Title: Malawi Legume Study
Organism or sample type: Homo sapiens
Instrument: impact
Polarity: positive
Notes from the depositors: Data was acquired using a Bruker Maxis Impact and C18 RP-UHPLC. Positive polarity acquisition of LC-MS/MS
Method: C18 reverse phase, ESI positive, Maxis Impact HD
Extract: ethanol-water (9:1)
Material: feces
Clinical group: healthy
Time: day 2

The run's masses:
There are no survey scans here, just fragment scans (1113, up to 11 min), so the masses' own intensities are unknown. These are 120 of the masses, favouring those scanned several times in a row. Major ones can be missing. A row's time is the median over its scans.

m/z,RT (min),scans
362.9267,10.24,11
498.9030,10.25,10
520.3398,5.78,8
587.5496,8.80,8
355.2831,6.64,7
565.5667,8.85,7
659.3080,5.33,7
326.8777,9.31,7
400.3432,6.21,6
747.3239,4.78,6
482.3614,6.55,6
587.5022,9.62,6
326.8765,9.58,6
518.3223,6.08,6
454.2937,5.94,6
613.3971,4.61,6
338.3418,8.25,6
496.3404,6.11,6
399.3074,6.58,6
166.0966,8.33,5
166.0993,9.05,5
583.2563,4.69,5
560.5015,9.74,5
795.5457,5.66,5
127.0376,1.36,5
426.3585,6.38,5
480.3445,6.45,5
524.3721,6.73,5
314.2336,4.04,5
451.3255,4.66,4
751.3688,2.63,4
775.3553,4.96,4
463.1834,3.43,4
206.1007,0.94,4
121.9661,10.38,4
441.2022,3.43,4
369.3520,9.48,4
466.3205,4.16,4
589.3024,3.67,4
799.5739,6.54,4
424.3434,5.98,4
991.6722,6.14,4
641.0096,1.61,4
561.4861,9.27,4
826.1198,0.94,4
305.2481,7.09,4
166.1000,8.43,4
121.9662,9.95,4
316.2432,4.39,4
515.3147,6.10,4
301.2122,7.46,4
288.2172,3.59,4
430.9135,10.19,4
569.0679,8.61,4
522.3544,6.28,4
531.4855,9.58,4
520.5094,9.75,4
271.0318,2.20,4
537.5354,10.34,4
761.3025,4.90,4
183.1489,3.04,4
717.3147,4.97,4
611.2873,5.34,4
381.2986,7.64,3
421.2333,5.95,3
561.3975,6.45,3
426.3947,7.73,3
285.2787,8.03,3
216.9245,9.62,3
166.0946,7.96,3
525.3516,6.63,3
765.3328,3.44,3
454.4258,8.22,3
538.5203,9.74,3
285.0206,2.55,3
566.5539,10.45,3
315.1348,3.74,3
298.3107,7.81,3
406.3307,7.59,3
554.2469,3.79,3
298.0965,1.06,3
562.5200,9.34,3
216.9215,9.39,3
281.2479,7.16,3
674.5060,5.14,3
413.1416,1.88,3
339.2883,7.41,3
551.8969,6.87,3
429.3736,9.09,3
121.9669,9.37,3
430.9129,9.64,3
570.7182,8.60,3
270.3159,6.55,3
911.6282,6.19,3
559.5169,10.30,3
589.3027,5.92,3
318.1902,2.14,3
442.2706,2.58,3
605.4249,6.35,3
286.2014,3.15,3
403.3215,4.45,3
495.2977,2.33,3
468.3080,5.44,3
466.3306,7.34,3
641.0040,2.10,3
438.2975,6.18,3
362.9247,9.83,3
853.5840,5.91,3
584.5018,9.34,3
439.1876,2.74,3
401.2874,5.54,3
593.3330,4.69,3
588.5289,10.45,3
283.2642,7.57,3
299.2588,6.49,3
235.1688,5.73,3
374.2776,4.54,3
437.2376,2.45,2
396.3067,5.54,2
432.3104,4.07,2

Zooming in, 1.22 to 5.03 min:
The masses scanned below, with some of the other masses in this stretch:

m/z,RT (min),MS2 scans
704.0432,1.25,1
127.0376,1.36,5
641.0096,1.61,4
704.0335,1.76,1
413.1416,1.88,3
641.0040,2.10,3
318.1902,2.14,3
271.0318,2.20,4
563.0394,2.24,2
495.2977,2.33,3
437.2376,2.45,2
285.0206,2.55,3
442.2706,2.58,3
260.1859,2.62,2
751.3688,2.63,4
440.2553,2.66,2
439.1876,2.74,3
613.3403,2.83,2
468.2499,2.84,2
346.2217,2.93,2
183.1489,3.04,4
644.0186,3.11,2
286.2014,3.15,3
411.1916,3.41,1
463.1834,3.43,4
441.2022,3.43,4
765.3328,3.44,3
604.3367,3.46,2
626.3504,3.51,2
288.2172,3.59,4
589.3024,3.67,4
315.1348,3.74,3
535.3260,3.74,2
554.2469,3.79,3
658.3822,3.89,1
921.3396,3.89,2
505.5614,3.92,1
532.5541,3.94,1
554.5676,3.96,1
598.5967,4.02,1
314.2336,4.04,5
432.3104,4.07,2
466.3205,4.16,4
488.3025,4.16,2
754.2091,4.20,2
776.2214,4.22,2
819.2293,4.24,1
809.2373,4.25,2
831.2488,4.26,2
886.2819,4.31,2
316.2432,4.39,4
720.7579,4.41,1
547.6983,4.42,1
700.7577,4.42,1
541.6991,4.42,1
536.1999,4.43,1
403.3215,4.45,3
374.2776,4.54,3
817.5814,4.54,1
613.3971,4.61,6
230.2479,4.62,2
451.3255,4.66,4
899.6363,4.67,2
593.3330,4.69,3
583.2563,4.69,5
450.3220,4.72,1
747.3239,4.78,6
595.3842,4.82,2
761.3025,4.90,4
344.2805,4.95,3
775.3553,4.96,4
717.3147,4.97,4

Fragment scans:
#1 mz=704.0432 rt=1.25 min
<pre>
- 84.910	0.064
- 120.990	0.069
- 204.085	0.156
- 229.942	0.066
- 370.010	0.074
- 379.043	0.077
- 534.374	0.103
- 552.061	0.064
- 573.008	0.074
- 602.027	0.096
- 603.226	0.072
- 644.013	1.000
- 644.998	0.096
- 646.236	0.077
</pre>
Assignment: Best formula C19H21ClF3N3O20 as [M+H]+; not identified further.
Assigned peaks: 644.998 C18H17ClF3O20+ | 644.013 C18H18ClF3NO19+ | 120.990 C4F3O+

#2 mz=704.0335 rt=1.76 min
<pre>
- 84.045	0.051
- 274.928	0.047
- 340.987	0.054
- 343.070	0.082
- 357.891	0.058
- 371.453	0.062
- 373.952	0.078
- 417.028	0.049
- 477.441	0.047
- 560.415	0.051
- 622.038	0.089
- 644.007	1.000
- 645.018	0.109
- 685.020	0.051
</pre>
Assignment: Best formula C18H20F3N3O21S as [M+H]+; not identified further.
Assigned peaks: 274.928 C5HF2O9S+ | 84.045 C4H6NO+

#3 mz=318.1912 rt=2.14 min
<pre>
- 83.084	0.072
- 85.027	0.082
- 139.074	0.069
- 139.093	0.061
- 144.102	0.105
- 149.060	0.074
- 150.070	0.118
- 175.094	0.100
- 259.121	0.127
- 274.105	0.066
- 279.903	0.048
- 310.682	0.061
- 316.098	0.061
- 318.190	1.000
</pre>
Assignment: [M+H]+ of CAR 8:1;O2, C15H27NO6 (rule-based lipid annotation).
Assigned peaks: 318.190 C15H28NO6+ precursor | 149.060 C9H9O2+ | 144.102 C7H14NO2+ | 85.027 C4H5O2+ | 83.084 C6H11+

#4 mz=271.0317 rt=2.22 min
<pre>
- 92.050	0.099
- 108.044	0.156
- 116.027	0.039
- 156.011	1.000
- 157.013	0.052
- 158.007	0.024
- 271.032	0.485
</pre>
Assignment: Level 2: sulfamethizole | C9H10N4O2S2 | [M+H]+ | Cc1nnc(NS(=O)(=O)c2ccc(N)cc2)s1. Class: Benzene and substituted derivatives.
Assigned peaks: 271.032 C9H11N4O2S2+ precursor | 156.011 C6H6NO2S+ (piece *S(=O)(=O)c1ccc(N)cc1) | 116.027 C3H6N3S+ | 108.044 C6H6NO+ | 92.050 C6H6N+ (piece *c1ccc(N)cc1)

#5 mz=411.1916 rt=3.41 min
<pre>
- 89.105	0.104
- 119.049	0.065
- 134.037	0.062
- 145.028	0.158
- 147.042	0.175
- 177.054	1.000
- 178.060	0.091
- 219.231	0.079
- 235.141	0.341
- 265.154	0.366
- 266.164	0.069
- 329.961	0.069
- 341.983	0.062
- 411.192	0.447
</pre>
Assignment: Ion C23H27N2O5+, likely [M+H]+ of C23H26N2O5; structure open. Class: Cinnamic acids and derivatives.
Structure candidates for C23H26N2O5 [M+H]+, most likely first: COc1cc(C=CC(=O)NCCCCNC(=O)C=Cc2ccc(O)cc2)ccc1O, p=39% | Coumaroyl feruloylputrescine, COc1cc(C=CC(=O)N(CCCCN)C(=O)C=Cc2ccc(O)cc2)ccc1O, p=4% | not listed, p=57%
Assigned peaks: 411.192 C23H27N2O5+ precursor | 265.154 C14H21N2O3+ | 177.054 C10H9O3+ | 145.028 C9H5O2+ | 119.049 C8H7O+

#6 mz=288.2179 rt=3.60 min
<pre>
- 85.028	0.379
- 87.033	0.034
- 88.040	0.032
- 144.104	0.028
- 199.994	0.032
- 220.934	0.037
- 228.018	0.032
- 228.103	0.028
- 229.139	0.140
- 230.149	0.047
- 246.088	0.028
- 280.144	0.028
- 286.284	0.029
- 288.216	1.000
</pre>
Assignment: Ion formula C15H30NO4+; adduct and structure open. Class: Fatty Acyls.
Assigned peaks: 288.216 C15H30NO4+ precursor | 88.040 C3H6NO2+ | 85.028 C4H5O2+

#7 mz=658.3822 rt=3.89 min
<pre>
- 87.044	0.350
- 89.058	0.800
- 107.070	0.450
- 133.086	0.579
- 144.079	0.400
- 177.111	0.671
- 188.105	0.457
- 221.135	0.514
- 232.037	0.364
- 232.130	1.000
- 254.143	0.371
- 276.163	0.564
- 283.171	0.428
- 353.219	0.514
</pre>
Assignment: Small ions: 107.070 C4H11O3+, 87.044 C4H7O2+.

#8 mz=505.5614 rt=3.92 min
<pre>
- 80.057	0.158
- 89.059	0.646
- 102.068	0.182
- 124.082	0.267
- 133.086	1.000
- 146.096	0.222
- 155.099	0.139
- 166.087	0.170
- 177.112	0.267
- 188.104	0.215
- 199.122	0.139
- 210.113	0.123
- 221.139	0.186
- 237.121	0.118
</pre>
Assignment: Small ions: 89.059 C4H9O2+.

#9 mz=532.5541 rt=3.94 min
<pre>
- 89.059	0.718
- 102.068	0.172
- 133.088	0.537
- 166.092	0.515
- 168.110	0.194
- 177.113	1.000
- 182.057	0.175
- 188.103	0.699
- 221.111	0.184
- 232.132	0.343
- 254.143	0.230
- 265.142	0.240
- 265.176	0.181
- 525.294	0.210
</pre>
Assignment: Small ions: 89.059 C4H9O2+.

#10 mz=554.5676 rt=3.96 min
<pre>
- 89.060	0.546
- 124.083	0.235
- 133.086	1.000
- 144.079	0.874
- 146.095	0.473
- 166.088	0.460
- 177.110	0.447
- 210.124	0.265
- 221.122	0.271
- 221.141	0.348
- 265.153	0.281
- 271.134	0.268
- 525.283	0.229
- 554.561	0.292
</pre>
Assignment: Small ions: 166.088 C9H12NO2+, 89.060 C4H9O2+.

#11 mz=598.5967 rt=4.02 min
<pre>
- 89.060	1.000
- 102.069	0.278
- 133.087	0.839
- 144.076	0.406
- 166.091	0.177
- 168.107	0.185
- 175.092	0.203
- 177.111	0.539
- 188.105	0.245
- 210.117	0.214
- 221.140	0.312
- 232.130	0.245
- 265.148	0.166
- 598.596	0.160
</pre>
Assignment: Small ions: 144.076 C5H10N3O2+, 89.060 C4H9O2+.

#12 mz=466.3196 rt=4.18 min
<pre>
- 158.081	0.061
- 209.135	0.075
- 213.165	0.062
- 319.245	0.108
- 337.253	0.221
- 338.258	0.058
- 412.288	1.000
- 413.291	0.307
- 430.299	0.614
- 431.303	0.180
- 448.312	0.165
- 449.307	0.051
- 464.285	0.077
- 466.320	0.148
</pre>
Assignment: Putatively glycocholic acid (C26H43NO6, [M+H]+): CC(CCC(=O)NCC(=O)O)C1CCC2C3C(O)CC4CC(O)CCC4(C)C3CC(O)C12C Regioisomers cannot be ruled out by MS2. Compound class: Lipids and lipid-like molecules > Steroids and steroid derivatives.
Assigned peaks: 466.320 C26H44NO6+ precursor | 412.288 C26H38NO3+ | 337.253 C24H33O+ | 213.165 C16H21+ | 158.081 C7H12NO3+ (piece *C(C)CCC(=O)NCC(=O)O)

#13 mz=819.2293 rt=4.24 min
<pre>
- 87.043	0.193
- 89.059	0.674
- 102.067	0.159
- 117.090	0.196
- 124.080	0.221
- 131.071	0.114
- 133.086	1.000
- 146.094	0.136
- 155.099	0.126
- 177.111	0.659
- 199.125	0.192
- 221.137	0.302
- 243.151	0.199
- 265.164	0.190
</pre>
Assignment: Small ions: 131.071 C6H11O3+, 89.059 C4H9O2+, 87.043 C4H7O2+.

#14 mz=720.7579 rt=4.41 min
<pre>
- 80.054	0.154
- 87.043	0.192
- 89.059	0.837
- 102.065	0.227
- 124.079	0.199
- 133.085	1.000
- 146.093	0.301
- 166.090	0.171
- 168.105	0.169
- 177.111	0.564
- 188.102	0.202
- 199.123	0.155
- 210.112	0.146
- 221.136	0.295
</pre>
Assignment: Small ions: 102.065 C3H8N3O+, 89.059 C4H9O2+, 87.043 C4H7O2+.

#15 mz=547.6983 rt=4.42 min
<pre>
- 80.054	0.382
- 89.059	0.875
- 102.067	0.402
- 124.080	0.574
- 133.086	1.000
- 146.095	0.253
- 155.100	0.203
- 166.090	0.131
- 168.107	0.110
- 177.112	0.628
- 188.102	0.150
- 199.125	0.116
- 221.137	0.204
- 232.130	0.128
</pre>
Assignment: Small ions: 89.059 C4H9O2+.

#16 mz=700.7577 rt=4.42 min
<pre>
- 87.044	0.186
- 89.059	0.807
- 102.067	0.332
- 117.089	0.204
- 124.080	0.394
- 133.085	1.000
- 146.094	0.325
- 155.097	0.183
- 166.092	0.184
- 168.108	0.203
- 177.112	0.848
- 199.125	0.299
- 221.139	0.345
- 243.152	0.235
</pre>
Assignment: Small ions: 89.059 C4H9O2+, 87.044 C4H7O2+.

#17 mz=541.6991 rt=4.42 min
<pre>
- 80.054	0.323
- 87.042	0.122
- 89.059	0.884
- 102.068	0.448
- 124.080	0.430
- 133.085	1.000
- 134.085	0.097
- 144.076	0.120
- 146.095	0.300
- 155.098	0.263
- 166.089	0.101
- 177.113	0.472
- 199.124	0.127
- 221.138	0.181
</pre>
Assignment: Small ions: 89.059 C4H9O2+.

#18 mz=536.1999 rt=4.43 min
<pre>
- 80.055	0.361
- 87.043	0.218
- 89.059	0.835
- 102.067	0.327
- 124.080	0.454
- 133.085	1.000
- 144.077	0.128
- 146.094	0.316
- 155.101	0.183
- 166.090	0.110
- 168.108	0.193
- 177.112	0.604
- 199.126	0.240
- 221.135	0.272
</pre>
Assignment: Small ions: 89.059 C4H9O2+.

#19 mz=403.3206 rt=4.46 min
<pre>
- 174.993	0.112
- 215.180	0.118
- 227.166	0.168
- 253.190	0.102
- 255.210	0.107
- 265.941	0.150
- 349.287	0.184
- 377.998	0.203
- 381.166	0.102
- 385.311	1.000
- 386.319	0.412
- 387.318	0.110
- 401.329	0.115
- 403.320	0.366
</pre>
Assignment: Ion formula C26H43O3+; adduct and structure open.
Assigned peaks: 403.320 C26H43O3+ precursor | 385.311 C26H41O2+ | 349.287 C26H37+ | 255.210 C19H27+ | 215.180 C16H23+

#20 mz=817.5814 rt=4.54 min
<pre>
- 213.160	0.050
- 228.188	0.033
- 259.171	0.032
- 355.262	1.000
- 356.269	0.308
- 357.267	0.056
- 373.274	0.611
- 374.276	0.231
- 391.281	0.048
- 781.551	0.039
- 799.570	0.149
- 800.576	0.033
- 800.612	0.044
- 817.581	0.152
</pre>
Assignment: Ion formula C48H81O10+; adduct and structure open. Class: Steroids and steroid derivatives.
Assigned peaks: 817.581 C48H81O10+ precursor | 799.570 C48H79O9+ | 373.274 C24H37O3+ | 355.262 C24H35O2+

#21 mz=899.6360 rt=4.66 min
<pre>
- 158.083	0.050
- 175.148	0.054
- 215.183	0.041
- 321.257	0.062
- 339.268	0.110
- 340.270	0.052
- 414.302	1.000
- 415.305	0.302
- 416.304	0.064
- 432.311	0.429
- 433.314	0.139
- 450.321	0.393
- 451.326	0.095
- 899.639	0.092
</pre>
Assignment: Ion formula C52H87N2O10+; adduct and structure open. Class: Steroids and steroid derivatives.
Assigned peaks: 899.639 C52H87N2O10+ precursor | 450.321 C26H44NO5+ | 432.311 C26H42NO4+ | 414.302 C26H40NO3+ | 339.268 C24H35O+ | 321.257 C24H33+ | 175.148 C13H19+ | 158.083 C7H12NO3+

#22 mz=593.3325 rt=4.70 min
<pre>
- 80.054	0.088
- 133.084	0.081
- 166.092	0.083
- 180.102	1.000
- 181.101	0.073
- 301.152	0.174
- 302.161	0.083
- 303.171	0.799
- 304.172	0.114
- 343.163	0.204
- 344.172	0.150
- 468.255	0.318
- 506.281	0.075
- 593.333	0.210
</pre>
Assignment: Ion C33H45N4O6+, likely [M+H]+ of C33H44N4O6; structure open. Class: Tetrapyrroles and derivatives.
Structure candidates for C33H44N4O6 [M+H]+, most likely first: Urobilinogen, CCC1=C(C)C(Cc2[nH]c(Cc3[nH]c(CC4NC(=O)C(C)=C4CC)c(C)c3CCC(=O)O)c(CCC(=O)O)c2C)NC1=O, p=47% | CCC1=C(C)C(Cc2[nH]c(Cc3[nH]c(CC4NC(=O)C(CC)=C4C)c(C)c3CCC(=O)O)c(CCC(=O)O)c2C)NC1=O, p=14% | not listed, p=39%
Assigned peaks: 593.333 C33H45N4O6+ precursor | 468.255 C31H34NO3+ | 303.171 C17H23N2O3+ | 302.161 C14H24NO6+ | 181.101 C14H13+ | 180.102 C10H14NO2+

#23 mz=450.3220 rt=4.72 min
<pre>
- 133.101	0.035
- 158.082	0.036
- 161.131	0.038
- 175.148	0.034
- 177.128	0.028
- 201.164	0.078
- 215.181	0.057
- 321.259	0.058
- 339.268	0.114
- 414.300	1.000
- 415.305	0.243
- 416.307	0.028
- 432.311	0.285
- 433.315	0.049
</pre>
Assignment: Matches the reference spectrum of Glycoursodeoxycholic acid. Formula C26H43NO5, ion [M+H]+, structure CC(CCC(=O)NCC(=O)O)C1CCC2C3C(O)CC4CC(O)CCC4(C)C3CCC12C. (Lipids and lipid-like molecules / Steroids and steroid derivatives).
Assigned peaks: 432.311 C26H42NO4+ | 414.300 C26H40NO3+ | 339.268 C24H35O+ | 321.259 C24H33+ | 215.181 C16H23+ | 201.164 C15H21+ | 177.128 C12H17O+ | 175.148 C13H19+ | 158.082 C7H12NO3+ (piece *C(C)CCC(=O)NCC(=O)O)

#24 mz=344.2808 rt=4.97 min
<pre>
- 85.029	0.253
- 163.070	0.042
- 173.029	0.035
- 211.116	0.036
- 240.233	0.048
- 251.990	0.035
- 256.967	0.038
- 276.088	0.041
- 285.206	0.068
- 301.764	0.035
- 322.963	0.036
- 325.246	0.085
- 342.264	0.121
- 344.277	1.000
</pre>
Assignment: Best ion formula, uncertain: C19H38NO4+.

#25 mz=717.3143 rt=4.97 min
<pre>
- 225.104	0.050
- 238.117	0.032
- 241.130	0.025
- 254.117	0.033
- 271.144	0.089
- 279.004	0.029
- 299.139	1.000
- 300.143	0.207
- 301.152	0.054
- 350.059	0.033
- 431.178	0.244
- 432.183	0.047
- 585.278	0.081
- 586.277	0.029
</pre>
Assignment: Best ion formula, uncertain: C38H45N4O10+. A better scan would help confirm this.
Structure candidates for C38H44N4O10 [M+H]+, most likely first: C=CC1=C(C)C(=Cc2[nH]c(Cc3[nH]c(C=C4NC(=O)C(C)=C4C=C)c(C)c3CCC(=O)O)c(CCC(=O)OC3OCC(O)C(O)C3O)c2C)NC1=O, p=25% | not listed, p=75%
Assigned peaks: 585.278 C31H41N2O9+ | 299.139 C17H19N2O3+ | 271.144 C16H19N2O2+ | 225.104 C14H13N2O+

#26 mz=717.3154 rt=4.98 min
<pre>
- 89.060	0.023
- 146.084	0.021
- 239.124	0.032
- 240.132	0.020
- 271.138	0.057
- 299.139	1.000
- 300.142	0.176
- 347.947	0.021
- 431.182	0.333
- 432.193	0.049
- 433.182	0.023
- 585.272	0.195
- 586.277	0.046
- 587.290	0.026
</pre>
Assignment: Best ion formula, uncertain: C38H45N4O10+. A better scan would help confirm this.
Structure candidates for C38H44N4O10 [M+H]+, most likely first: C=CC1=C(C)C(=Cc2[nH]c(Cc3[nH]c(C=C4NC(=O)C(C)=C4C=C)c(C)c3CCC(=O)O)c(CCC(=O)OC3OCC(O)C(O)C3O)c2C)NC1=O, p=25% | not listed, p=75%
Assigned peaks: 585.272 C33H37N4O6+ | 431.182 C22H27N2O7+ | 299.139 C17H19N2O3+

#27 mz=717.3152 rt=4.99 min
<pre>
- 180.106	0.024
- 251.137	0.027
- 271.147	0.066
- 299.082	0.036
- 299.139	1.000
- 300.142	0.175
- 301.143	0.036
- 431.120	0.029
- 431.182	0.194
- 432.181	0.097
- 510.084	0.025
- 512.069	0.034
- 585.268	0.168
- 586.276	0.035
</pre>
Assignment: Ion C38H45N4O10+, likely [M+H]+ of C38H44N4O10; structure open. A better scan would help confirm this.
Structure candidates for C38H44N4O10 [M+H]+, most likely first: C=CC1=C(C)C(=Cc2[nH]c(Cc3[nH]c(C=C4NC(=O)C(C)=C4C=C)c(C)c3CCC(=O)O)c(CCC(=O)OC3OCC(O)C(O)C3O)c2C)NC1=O, p=25% | C=CC1=C(C)C(=Cc2c(C)c(CCC(=O)O)c(CC3=C(CCC(=O)O)C4(C)CC=C5C(=CC4=N3)NC(=O)C5C)n2C2OC(CO)C(O)C2O)NC1=O (in silico), p=3% | not listed, p=72%
Assigned peaks: 432.181 C26H26NO5+ | 431.182 C22H27N2O7+ | 299.139 C17H19N2O3+ | 271.147 C21H19+

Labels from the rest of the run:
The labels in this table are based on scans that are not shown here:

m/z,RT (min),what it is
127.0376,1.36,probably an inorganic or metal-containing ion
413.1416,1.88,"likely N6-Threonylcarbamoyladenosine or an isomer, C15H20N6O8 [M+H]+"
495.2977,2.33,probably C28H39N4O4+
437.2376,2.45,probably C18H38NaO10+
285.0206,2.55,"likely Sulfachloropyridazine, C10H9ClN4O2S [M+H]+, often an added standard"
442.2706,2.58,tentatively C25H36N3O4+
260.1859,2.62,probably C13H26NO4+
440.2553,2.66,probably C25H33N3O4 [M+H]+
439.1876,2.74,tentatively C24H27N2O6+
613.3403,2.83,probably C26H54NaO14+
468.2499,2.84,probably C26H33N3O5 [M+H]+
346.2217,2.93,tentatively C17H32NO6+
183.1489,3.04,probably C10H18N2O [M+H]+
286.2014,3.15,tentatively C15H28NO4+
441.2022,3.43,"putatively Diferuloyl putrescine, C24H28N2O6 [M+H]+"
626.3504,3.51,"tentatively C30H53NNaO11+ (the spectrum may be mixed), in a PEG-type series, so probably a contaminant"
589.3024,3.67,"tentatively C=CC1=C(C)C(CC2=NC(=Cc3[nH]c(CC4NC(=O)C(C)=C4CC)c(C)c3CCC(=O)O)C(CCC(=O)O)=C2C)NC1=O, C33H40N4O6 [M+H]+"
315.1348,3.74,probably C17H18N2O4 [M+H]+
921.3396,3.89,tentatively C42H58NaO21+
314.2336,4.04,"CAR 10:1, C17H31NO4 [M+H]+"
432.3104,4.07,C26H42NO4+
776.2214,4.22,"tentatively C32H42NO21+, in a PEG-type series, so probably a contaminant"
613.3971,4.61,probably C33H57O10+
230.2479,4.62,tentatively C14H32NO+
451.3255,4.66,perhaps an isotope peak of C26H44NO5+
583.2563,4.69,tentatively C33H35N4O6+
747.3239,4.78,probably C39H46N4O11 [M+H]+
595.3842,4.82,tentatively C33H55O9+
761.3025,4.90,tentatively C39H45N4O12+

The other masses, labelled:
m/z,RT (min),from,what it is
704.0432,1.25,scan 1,probably C19H21ClF3N3O20 [M+H]+
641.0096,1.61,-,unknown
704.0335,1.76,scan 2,probably C18H20F3N3O21S [M+H]+
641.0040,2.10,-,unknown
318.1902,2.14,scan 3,"CAR 8:1;O2, C15H27NO6 [M+H]+"
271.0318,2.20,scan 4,"putatively sulfamethizole, C9H10N4O2S2 [M+H]+, often an added standard"
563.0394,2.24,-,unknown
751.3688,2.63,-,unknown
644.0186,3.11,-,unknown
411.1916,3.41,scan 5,probably C23H26N2O5 [M+H]+
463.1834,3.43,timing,probably [M+Na]+ of the molecule that gives 441.2022 (putatively Diferuloyl putrescine)
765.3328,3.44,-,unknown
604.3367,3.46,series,"probably an ethoxylated polymer, one of a series with steps of C2H4O"
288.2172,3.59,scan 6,C15H30NO4+
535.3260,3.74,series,"probably an ethoxylated polymer, one of a series with steps of C2H4O"
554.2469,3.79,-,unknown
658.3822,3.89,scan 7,unknown
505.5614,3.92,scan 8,unknown
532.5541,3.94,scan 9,unknown
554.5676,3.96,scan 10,unknown
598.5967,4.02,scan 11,unknown
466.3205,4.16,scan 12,"putatively glycocholic acid, C26H43NO6 [M+H]+"
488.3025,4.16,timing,probably [M+Na]+ of the molecule that gives 466.3205 (putatively glycocholic acid)
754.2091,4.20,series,"probably an ethoxylated polymer, one of a series with steps of C2H4O"
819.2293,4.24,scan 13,unknown
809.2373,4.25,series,"probably an ethoxylated polymer, one of a series with steps of C2H4O"
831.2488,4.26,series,"probably an ethoxylated polymer, one of a series with steps of C2H4O"
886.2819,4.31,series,"probably an ethoxylated polymer, one of a series with steps of C2H4O"
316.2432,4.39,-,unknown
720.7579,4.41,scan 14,unknown
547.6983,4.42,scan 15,unknown
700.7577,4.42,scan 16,unknown
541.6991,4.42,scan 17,unknown
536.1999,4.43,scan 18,unknown
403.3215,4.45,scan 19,C26H43O3+
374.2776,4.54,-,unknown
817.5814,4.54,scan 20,C48H81O10+
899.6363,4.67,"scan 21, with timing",probably [2M+H]+ of the molecule that gives 450.3220 (putatively Glycoursodeoxycholic acid)
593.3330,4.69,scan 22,probably C33H44N4O6 [M+H]+
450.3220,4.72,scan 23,"putatively Glycoursodeoxycholic acid, C26H43NO5 [M+H]+"
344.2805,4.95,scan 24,tentatively C19H38NO4+
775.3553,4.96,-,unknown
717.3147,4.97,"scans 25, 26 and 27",probably C38H44N4O10 [M+H]+

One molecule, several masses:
- At 3.43 min, 2 masses probably come from one molecule, putatively Diferuloyl putrescine (C24H28N2O6): 441.2022 [M+H]+ and 463.1834 [M+Na]+.
- At 4.16 min, 2 masses probably come from one molecule, putatively glycocholic acid (C26H43NO6): 466.3205 [M+H]+ and 488.3025 [M+Na]+.
- At 4.72 min, 2 masses probably come from one molecule, putatively Glycoursodeoxycholic acid (C26H43NO5): 450.3220 [M+H]+ and 899.6363 [2M+H]+.